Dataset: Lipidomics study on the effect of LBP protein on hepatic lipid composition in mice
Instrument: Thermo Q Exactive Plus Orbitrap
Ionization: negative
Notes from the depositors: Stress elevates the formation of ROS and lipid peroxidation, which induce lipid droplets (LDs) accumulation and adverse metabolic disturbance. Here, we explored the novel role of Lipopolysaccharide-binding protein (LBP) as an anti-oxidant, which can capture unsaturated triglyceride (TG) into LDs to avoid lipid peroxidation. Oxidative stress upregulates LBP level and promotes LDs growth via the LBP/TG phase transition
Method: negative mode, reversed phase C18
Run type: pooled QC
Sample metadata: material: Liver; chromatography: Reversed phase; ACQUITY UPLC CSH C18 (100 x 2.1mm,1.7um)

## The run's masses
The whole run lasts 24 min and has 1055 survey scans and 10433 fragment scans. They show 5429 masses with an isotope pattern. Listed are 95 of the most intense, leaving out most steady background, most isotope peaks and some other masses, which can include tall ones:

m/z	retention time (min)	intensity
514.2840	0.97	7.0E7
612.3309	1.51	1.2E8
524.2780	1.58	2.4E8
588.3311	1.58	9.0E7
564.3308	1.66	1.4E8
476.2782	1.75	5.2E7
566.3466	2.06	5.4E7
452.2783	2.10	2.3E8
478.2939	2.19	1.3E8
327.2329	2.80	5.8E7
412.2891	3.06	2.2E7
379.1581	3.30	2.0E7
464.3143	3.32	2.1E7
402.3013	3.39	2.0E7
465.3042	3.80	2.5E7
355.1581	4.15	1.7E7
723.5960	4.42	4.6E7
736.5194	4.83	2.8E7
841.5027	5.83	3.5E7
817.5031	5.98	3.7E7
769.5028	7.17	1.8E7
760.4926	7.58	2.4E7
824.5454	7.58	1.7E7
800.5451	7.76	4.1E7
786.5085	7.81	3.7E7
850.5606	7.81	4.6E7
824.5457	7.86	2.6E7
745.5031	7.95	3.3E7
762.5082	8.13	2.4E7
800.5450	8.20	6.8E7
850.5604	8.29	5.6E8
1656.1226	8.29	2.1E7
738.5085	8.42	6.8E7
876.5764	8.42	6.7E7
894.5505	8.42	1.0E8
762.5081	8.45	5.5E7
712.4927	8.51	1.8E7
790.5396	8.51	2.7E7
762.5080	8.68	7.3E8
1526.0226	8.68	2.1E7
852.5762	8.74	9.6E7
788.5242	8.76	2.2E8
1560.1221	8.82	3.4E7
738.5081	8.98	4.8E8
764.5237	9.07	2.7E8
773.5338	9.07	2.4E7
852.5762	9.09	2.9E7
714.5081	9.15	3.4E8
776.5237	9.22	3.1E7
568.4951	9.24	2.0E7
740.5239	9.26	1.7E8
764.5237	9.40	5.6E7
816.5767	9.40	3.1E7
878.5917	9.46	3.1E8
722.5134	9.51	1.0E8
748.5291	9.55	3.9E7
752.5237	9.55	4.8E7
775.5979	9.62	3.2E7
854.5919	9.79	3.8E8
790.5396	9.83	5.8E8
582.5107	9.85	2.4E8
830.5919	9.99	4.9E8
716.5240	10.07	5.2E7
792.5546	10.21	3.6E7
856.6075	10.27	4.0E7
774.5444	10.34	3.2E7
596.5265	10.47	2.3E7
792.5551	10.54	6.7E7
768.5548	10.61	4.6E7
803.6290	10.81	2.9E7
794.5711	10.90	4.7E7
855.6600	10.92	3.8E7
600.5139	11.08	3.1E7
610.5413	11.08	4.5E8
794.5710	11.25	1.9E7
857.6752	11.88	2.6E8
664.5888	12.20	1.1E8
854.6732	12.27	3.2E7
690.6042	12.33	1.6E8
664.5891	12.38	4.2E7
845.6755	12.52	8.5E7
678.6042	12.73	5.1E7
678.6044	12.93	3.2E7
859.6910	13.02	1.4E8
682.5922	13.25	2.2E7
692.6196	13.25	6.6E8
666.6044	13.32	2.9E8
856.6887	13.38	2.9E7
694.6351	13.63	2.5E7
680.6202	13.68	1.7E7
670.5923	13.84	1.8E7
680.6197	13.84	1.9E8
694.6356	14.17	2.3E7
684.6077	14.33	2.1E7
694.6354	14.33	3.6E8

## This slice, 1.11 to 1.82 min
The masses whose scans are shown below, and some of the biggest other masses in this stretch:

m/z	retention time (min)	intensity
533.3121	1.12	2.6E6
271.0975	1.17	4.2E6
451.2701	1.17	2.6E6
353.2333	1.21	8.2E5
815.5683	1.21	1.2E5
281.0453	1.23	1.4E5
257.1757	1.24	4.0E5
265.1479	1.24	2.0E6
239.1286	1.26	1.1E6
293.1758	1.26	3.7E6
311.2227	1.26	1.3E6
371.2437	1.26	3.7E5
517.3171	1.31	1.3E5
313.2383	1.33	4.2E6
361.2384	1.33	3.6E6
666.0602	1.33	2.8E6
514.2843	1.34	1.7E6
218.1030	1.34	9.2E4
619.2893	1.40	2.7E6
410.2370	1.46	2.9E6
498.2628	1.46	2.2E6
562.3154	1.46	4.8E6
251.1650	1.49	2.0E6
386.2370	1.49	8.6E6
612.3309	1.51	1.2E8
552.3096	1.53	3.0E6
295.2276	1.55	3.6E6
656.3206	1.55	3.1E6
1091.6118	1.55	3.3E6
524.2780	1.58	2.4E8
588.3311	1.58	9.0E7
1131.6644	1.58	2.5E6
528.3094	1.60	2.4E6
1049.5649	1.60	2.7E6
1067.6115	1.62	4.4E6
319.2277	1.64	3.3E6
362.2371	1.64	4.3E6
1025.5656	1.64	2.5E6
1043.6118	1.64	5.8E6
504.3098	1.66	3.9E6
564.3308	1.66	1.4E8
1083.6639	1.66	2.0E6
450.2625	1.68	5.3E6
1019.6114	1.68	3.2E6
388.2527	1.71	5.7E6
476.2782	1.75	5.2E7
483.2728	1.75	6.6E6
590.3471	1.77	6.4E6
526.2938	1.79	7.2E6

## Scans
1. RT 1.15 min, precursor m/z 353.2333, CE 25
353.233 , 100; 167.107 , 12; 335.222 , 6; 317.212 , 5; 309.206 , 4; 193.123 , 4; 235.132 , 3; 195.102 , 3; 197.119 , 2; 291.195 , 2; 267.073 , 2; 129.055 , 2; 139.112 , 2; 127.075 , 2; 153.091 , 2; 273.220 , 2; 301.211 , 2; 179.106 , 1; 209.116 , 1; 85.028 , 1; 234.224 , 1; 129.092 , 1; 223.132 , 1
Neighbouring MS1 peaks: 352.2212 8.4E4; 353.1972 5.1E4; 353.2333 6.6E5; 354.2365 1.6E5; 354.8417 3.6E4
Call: Likely formula C20H34O5 ([M-H]-, ion C20H33O5-).
Peak assignments: 353.233 = precursor | 335.222 = C20H31O4- (H2O lost) | 317.212 = C20H29O3- (2 H2O lost) | 309.206 = C18H29O4- (C2H4O lost) | 291.195 = C18H27O3- (C2H6O2 lost) | 197.119 = C11H17O3- | 195.102 = C11H15O3- | 193.123 = C12H17O2- | 167.107 = C10H15O2- | 139.112 = C9H15O- | 129.092 = C7H13O2- | 129.055 = C6H9O3-
Ranked candidates for C20H34O5 [M-H]-: dinoprost, CCCCCC(O)C=CC1C(O)CC(O)C1CC=CCCCC(=O)O, p=0.12 | 6-beta-Prostaglandin I1, CCCCCC(O)C=CC1C(O)CC2OC(CCCCC(=O)O)CC21, p=0.08 | none of these, p=0.80

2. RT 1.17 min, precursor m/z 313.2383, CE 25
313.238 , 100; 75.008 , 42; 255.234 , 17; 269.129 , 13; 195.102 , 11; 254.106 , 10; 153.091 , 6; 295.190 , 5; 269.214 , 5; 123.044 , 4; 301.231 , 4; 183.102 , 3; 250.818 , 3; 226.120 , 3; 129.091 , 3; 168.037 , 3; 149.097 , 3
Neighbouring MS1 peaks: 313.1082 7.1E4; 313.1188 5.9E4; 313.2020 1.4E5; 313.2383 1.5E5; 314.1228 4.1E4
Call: The ion is C18H33O4-. This scan alone may not settle the call. The spectrum may be mixed.

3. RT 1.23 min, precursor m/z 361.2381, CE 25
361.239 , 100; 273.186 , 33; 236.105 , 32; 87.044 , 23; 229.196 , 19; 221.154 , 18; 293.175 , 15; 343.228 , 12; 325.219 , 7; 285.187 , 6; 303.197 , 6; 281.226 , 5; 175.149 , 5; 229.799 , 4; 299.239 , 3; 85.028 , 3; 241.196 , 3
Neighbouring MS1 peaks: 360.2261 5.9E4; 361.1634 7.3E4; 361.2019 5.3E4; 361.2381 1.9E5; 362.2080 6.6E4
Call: Likely formula C22H34O4 ([M-H]-, ion C22H33O4-).
Peak assignments: 361.239 = precursor | 343.228 = C22H31O3- (H2O lost) | 303.197 = C19H27O3- (C3H6O lost) | 293.175 = C17H25O4- (C5H8 lost) | 273.186 = C18H25O2- (C4H8O2 lost) | 241.196 = C18H25- | 236.105 = C13H16O4-• | 229.196 = C17H25- | 221.154 = C14H21O2- | 175.149 = C13H19-

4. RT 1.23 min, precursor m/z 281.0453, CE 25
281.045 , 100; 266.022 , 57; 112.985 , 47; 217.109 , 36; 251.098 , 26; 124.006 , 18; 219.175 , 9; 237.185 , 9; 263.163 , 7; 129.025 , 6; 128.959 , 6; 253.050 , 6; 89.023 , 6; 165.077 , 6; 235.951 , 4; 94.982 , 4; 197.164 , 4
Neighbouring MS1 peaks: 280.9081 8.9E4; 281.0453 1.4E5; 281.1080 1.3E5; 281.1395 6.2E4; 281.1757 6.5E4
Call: Formula: undetermined. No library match. The spectrum may be mixed.

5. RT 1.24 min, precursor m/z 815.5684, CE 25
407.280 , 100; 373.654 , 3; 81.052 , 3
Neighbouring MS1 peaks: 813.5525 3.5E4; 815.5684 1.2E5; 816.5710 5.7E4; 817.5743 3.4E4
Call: Tentative composition C48H79O10-.
Peak assignments: 407.280 = C24H39O5-

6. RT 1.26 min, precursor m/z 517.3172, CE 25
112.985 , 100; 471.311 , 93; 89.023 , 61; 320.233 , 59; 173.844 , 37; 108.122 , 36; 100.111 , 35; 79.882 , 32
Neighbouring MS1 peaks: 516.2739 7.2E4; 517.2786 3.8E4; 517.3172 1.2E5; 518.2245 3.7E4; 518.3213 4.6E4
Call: Tentative composition C30H45O7-. This scan alone may not settle the call.

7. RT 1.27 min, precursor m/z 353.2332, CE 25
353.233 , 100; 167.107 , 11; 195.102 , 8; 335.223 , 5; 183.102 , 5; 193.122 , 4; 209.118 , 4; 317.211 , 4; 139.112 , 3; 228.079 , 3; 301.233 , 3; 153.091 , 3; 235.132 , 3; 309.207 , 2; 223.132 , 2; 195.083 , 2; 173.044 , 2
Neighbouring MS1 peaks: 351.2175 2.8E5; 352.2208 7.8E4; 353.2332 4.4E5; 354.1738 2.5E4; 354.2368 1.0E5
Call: Likely formula C20H34O5 ([M-H]-, ion C20H33O5-).
Peak assignments: 353.233 = precursor | 335.223 = C20H31O4- (H2O lost) | 309.207 = C18H29O4- (C2H4O lost) | 209.118 = C12H17O3- | 195.102 = C11H15O3- | 193.122 = C12H17O2- | 183.102 = C10H15O3- | 167.107 = C10H15O2- | 139.112 = C9H15O-

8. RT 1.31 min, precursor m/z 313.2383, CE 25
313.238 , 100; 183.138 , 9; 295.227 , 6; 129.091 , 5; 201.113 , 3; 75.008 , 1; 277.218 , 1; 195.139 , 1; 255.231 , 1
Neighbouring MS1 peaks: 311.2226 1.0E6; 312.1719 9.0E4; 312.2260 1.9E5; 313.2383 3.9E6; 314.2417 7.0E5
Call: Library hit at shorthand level: FA 18:1;O2 | C18H34O4 | [M-H]-.
Peak assignments: 313.238 = precursor | 295.227 = C18H31O3- (H2O lost) | 277.218 = C18H29O2- (2 H2O lost) | 201.113 = C10H17O4- | 195.139 = C12H19O2- | 183.138 = C11H19O2- | 129.091 = C7H13O2-

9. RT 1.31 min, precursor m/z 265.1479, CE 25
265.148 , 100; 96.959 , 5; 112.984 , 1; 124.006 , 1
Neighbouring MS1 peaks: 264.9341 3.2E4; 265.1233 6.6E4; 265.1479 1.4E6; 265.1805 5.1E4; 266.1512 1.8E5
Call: Tentative composition C12H25O4S-.
Peak assignments: 265.148 = precursor | 96.959 = HO4S-

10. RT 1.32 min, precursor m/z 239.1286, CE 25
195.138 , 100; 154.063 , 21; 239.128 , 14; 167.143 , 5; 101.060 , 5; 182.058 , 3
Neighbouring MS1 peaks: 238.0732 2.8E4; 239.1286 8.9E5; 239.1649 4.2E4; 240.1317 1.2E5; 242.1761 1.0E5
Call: Likely formula C13H20O4 ([M-H]-, ion C13H19O4-).
Peak assignments: 239.128 = precursor | 195.138 = C12H19O2- (CO2 lost) | 167.143 = C11H19O- (C2O3 lost) | 154.063 = C8H10O3-•
Ranked candidates for C13H20O4 [M-H]-: CC(C)CC(=O)C1=C(O)C(CC(C)C)OC1=O, p=0.07 | CC(C)(C)C(=O)C1(O)OC(=O)C=C1C(C)(C)C (in silico), p=0.07 | none of these, p=0.86

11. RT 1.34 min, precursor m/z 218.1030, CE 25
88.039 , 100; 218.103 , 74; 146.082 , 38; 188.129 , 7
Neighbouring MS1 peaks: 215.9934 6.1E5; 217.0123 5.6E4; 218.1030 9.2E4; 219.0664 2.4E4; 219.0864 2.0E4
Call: Tentative composition C9H16NO5-.

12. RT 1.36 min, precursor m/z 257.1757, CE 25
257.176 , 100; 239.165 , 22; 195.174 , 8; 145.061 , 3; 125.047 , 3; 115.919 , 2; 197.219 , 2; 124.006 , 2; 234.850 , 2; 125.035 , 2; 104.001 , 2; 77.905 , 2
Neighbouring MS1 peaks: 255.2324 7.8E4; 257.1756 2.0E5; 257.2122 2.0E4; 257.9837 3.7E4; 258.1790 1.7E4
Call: Likely formula C14H26O4 ([M-H]-, ion C14H25O4-). Likely class: Fatty Acyls.
Peak assignments: 257.176 = precursor | 239.165 = C14H23O3- (H2O lost) | 195.174 = C13H23O- (CH2O3 lost)

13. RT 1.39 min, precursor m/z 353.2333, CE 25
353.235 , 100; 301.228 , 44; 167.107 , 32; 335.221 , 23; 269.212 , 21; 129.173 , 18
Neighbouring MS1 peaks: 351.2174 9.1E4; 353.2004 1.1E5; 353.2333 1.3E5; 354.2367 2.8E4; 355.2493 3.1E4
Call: Tentative composition C20H33O5-.

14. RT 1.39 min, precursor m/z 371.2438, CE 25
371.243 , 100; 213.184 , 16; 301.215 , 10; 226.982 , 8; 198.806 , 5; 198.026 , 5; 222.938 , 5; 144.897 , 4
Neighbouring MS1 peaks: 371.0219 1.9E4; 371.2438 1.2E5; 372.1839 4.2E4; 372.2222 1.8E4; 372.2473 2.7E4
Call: Tentative composition C20H35O6-. This scan alone may not settle the call.

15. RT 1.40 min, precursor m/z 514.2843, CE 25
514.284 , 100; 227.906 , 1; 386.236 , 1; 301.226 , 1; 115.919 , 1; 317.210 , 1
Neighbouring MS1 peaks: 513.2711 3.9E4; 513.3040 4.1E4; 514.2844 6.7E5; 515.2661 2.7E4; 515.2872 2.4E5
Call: Tentative composition C26H44NO7S-. This scan alone may not settle the call.

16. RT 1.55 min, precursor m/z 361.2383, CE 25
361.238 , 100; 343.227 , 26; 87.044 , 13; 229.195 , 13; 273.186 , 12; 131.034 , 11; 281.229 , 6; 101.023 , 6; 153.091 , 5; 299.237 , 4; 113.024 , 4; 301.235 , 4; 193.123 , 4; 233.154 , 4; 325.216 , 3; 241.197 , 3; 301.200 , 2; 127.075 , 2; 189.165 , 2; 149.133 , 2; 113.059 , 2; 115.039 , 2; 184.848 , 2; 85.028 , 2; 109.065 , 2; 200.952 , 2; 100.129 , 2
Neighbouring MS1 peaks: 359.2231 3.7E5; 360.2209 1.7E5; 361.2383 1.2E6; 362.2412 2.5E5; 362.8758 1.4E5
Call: A weak lead: FA 22:5;O2, C22H34O4, [M-H]-.
Peak assignments: 361.238 = precursor | 343.227 = C22H31O3- (H2O lost) | 325.216 = C22H29O2- (2 H2O lost) | 299.237 = C21H31O- (CH2O3 lost) | 273.186 = C18H25O2- (C4H8O2 lost) | 233.154 = C15H21O2- | 229.195 = C17H25- | 193.123 = C12H17O2- | 189.165 = C14H21- | 153.091 = C9H13O2- | 149.133 = C11H17- | 131.034 = C5H7O4- | 127.075 = C7H11O2- | 115.039 = C5H7O3- | 113.024 = C5H5O3- | 109.065 = C7H9O- | 85.028 = C4H5O2-

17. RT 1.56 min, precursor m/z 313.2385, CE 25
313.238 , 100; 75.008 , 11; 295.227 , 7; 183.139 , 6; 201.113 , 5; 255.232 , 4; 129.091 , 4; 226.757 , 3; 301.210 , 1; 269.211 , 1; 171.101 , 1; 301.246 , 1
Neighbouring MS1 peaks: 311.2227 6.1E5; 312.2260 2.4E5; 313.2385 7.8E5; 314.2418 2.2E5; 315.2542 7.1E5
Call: Likely formula C18H34O4 ([M-H]-, ion C18H33O4-).
Peak assignments: 313.238 = precursor | 295.227 = C18H31O3- (H2O lost) | 255.232 = C16H31O2- (C2H2O2 lost) | 201.113 = C10H17O4- | 183.139 = C11H19O2- | 129.091 = C7H13O2-

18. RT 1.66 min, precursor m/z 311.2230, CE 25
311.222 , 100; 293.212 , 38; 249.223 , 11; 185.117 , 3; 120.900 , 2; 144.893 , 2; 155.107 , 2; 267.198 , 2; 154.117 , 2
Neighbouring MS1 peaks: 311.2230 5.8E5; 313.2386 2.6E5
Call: Likely formula C18H32O4 ([M-H]-, ion C18H31O4-).
Peak assignments: 311.222 = precursor | 293.212 = C18H29O3- (H2O lost) | 249.223 = C17H29O- (CH2O3 lost) | 185.117 = C10H17O3-

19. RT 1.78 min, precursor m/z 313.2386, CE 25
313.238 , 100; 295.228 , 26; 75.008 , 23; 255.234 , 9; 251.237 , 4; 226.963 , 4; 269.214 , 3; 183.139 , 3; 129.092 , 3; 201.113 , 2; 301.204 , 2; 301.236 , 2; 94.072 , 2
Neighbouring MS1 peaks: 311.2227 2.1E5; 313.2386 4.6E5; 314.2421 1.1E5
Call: Likely formula C18H34O4 ([M-H]-, ion C18H33O4-).
Peak assignments: 313.238 = precursor | 295.228 = C18H31O3- (H2O lost) | 255.234 = C16H31O2- (C2H2O2 lost) | 251.237 = C17H31O- (CH2O3 lost) | 201.113 = C10H17O4- | 183.139 = C11H19O2- | 129.092 = C7H13O2-

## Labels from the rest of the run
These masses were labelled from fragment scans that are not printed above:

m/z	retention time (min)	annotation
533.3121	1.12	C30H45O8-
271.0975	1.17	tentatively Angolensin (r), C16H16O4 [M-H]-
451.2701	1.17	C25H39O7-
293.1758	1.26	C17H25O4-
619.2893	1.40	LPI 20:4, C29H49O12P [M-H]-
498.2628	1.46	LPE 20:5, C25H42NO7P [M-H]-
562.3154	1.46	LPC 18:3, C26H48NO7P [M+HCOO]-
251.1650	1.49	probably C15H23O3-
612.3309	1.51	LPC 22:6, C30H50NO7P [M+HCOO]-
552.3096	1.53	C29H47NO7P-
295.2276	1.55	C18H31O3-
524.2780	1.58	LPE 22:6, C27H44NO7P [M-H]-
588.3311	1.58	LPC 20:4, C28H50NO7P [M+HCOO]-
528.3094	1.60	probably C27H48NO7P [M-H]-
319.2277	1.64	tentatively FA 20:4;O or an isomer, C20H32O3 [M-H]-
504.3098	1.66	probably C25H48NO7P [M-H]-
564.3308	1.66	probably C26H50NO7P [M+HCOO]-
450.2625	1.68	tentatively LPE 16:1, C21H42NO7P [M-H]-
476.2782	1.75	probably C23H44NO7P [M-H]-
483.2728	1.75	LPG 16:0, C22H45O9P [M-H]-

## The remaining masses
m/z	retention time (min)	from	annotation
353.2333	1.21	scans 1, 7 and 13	probably C20H34O5 [M-H]-
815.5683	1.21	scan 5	tentatively C48H79O10-
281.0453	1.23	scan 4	unknown
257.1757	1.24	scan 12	probably C14H26O4 [M-H]-
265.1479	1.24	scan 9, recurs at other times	tentatively C12H25O4S- (perhaps background, or a peak's tail)
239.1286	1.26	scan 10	probably C13H20O4 [M-H]-
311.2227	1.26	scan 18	probably C18H32O4 [M-H]-
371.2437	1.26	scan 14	tentatively C20H35O6-
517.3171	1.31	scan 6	tentatively C30H45O7-
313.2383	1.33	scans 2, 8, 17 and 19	putatively FA 18:1;O2, C18H34O4 [M-H]-
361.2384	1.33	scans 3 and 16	tentatively FA 22:5;O2, C22H34O4 [M-H]-
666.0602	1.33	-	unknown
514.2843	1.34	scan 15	tentatively C26H44NO7S-
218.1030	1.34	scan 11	tentatively C9H16NO5-
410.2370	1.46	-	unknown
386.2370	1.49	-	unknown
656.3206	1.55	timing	probably [M+HCOO+HCOONa]- of the molecule that gives 588.3311 (LPC 20:4)
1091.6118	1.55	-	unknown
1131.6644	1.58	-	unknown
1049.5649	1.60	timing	probably [2M-H]- of the molecule that gives 524.2780 (LPE 22:6)
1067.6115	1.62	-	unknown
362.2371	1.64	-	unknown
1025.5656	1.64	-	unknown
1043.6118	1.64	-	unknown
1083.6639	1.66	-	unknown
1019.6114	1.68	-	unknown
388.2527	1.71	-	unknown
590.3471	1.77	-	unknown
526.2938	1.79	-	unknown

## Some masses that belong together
- At 1.58 min, 2 masses probably come from one molecule, LPE 22:6 (C27H44NO7P): 524.2780 [M-H]- and 1049.5649 [2M-H]-.
- At 1.58 min, 2 masses probably come from one molecule, LPC 20:4 (C28H50NO7P): 588.3311 [M+HCOO]- and 656.3206 [M+HCOO+HCOONa]-.